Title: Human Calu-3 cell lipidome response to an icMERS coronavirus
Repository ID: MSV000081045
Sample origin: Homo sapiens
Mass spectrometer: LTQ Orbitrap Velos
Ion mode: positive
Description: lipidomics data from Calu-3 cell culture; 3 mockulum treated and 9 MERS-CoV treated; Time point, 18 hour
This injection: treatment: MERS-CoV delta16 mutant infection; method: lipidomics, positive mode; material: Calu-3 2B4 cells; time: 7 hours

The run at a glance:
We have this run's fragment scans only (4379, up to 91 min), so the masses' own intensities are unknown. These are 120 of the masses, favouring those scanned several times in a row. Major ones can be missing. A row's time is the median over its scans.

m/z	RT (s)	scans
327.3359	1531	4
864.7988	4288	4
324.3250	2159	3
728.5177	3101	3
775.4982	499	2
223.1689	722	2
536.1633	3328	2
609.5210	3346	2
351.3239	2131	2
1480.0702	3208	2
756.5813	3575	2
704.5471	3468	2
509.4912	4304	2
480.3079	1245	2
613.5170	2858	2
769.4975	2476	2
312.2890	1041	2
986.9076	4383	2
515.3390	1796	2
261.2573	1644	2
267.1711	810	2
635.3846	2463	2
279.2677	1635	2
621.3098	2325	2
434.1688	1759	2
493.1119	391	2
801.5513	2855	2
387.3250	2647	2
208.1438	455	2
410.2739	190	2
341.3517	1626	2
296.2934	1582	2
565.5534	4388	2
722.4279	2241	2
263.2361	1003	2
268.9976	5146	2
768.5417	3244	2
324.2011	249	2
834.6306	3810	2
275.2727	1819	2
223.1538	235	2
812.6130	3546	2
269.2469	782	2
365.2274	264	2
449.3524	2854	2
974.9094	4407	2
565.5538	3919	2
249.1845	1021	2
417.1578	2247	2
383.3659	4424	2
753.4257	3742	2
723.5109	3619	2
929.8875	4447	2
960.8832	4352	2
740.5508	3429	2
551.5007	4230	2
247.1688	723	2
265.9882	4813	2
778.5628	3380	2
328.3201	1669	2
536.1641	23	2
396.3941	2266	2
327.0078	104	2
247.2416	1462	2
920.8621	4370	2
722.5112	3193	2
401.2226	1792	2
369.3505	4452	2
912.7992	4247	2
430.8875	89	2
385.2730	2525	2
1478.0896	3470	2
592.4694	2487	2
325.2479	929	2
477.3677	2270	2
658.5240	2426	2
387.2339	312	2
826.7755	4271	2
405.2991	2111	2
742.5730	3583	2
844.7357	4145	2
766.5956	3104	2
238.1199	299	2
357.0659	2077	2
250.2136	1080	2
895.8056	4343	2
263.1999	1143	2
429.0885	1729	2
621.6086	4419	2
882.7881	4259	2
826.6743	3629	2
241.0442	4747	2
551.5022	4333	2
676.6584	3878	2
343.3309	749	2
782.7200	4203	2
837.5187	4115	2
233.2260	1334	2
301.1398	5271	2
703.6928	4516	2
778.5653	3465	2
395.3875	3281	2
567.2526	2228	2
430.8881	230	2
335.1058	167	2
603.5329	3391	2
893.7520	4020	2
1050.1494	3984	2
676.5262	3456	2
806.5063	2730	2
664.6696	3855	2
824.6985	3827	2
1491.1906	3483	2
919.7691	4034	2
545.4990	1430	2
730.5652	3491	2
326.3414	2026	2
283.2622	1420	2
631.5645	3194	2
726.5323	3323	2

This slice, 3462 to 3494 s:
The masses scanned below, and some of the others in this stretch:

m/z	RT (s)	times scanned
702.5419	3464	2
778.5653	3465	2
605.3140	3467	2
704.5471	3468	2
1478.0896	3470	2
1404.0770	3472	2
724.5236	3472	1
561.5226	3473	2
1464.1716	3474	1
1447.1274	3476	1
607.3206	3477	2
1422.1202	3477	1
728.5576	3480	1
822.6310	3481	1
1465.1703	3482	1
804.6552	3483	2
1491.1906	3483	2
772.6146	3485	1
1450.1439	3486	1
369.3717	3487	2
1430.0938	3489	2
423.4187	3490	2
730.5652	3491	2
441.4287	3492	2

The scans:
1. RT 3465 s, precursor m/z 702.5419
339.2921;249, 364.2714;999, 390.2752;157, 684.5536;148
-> Tentative composition C39H77NO7P+.

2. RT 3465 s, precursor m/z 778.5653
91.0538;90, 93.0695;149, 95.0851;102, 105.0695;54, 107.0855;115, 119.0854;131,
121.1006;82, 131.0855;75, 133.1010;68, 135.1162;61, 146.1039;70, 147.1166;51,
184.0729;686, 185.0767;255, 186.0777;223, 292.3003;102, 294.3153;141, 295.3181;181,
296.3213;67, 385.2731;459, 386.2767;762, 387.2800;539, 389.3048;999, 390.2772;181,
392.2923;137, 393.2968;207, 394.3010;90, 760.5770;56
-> Small ions: 119.0854 C9H11+, 107.0855 C8H11+, 95.0851 C7H11+, 93.0695 C7H9+, 91.0538 C7H7+.

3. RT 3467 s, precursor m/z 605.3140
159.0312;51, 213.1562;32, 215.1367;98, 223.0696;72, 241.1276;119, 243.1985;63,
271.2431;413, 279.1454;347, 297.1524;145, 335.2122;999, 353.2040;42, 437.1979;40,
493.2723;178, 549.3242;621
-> Likely Bis (2,4-di-tert-butylphenyl) pentaerythritol diphosphite, CC(C)(C)c1ccc(OP2OCC3(CO2)COP(Oc2ccc(C(C)(C)C)cc2C(C)(C)C)OC3)c(C(C)(C)C)c1 (C33H50O6P2, [M+H]+). This scan alone may not settle the call.
Possible structures for C33H50O6P2 [M+H]+ (probability):
Bis (2,4-di-tert-butylphenyl) pentaerythritol diphosphite, CC(C)(C)c1ccc(OP2OCC3(CO2)COP(Oc2ccc(C(C)(C)C)cc2C(C)(C)C)OC3)c(C(C)(C)C)c1 73%
none of these 27%

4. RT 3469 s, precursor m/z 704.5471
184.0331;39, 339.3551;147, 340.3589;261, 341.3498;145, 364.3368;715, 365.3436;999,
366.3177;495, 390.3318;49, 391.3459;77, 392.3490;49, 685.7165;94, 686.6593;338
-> Tentative composition C39H77NO7P+. The selected precursor is its M+2 isotope peak.

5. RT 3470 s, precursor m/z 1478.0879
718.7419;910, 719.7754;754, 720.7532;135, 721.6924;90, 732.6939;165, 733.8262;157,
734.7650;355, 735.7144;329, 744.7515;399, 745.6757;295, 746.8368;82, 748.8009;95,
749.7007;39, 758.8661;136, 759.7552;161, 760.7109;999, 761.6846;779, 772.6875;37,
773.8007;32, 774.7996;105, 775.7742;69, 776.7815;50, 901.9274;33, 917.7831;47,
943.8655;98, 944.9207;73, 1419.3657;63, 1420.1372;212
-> Tentative composition C82H156N2NaO14P2+. This ion alone may not settle the call. Some main peaks are unassigned, so the spectrum may be mixed.

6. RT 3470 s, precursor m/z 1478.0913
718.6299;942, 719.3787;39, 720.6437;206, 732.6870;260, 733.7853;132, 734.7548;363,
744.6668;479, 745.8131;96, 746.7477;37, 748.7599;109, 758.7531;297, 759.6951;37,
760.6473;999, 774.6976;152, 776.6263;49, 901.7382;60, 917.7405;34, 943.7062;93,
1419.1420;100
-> Tentative composition C82H156N2NaO14P2+. This ion alone may not settle the call. Some main peaks are unassigned, so the spectrum may be mixed.

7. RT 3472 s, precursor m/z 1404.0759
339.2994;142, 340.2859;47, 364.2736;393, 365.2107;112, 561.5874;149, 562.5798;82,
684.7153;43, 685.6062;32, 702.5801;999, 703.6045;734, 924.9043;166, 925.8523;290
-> Ion formula C78H153N2O14P2+; adduct and structure open. This ion alone may not settle the call. Some main peaks are unassigned, so the spectrum may be mixed.

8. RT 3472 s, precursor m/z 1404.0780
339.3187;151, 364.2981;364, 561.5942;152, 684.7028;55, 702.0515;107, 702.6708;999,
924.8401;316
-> Tentative composition C78H153N2O14P2+. This ion alone may not settle the call. Some main peaks are unassigned, so the spectrum may be mixed.

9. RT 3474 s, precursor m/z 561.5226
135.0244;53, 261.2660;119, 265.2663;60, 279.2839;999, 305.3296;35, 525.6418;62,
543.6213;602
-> Tentative composition C37H69O3+. This scan alone may not settle the call. Some main peaks are unassigned, so the spectrum may be mixed.

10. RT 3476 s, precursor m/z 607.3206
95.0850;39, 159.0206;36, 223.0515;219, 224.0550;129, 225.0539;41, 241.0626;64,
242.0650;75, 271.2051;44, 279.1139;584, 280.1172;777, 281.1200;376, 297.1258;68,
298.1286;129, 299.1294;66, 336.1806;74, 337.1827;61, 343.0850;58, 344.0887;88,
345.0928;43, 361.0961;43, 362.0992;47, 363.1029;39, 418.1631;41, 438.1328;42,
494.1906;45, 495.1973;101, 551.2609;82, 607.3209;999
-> Tentative composition C33H51O6P2+. The selected precursor is its M+2 isotope peak.

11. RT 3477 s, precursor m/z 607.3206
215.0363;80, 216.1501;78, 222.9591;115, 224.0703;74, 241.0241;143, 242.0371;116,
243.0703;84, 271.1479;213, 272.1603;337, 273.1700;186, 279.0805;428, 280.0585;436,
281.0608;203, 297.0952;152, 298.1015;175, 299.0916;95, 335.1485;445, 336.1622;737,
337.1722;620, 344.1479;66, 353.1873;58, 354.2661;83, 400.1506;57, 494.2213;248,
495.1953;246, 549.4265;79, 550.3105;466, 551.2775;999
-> Tentative composition C33H51O6P2+. The selected precursor is its M+2 isotope peak.

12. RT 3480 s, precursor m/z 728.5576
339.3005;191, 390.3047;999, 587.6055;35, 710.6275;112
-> Tentatively the lipid PE 36:1 (C41H80NO8P, [M+H-H2O]+). This scan alone may not settle the call.

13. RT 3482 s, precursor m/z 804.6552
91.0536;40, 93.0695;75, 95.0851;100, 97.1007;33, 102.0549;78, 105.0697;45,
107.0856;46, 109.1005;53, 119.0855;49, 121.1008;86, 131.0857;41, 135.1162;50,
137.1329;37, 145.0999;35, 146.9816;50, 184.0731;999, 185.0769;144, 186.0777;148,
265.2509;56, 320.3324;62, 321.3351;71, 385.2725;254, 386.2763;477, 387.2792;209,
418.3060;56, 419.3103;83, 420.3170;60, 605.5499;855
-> Small ions: 121.1008 C9H13+, 109.1005 C8H13+, 102.0549 C4H8NO2+, 95.0851 C7H11+, 93.0695 C7H9+.

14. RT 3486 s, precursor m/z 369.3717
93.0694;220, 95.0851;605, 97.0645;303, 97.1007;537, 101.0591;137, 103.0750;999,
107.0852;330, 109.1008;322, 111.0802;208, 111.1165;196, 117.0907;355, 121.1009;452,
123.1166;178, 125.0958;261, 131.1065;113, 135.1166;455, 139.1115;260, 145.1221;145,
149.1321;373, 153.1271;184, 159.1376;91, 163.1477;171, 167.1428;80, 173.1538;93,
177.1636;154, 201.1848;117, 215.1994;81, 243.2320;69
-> Tentative composition C24H49O2+.

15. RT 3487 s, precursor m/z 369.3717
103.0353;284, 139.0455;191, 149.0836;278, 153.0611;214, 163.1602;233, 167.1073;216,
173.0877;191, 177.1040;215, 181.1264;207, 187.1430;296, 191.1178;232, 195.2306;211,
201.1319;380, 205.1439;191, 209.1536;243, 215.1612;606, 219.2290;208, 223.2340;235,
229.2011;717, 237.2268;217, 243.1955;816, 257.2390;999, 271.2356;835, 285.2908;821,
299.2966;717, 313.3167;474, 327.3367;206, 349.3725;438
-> Tentative composition C24H49O2+. Some main peaks are unassigned, so the spectrum may be mixed.

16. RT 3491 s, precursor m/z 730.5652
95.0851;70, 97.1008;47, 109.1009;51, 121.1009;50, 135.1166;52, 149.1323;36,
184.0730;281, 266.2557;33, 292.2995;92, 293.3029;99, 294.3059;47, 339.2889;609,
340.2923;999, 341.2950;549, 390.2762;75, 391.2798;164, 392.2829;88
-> Tentative composition C37H80NO12+. The call may need more than this one scan.

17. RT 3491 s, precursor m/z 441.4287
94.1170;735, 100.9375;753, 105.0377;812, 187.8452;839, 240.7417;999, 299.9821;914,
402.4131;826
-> Tentative composition C28H57O3+. This ion alone may not settle the call.

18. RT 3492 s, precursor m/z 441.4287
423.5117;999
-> Tentative composition C28H57O3+. This ion alone may not settle the call. Some main peaks are unassigned, so the spectrum may be mixed.

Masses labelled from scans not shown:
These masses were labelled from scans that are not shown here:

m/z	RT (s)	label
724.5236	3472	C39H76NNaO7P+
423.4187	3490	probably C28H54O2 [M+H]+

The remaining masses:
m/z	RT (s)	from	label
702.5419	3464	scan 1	tentatively C39H77NO7P+
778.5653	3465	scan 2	unlabelled
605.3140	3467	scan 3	likely Bis (2,4-di-tert-butylphenyl) pentaerythritol diphosphite, C33H50O6P2 [M+H]+, usually a lab contaminant
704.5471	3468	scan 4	perhaps an isotope peak of C39H77NO7P+
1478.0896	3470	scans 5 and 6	tentatively C82H156N2NaO14P2+ (the spectrum may be mixed)
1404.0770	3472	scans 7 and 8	probably C78H153N2O14P2+ (the spectrum may be mixed)
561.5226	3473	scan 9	tentatively C37H69O3+ (the spectrum may be mixed)
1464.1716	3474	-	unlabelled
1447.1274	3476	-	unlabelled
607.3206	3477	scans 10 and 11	perhaps an isotope peak of C33H51O6P2+
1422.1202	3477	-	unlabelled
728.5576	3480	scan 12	tentatively PE 36:1, C41H80NO8P [M+H-H2O]+
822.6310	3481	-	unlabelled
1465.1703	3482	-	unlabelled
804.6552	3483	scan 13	unlabelled
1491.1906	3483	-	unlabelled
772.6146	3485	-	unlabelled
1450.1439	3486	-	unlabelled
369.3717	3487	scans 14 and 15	tentatively C24H49O2+
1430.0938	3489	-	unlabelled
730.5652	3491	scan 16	tentatively C37H80NO12+
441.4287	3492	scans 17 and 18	tentatively C28H57O3+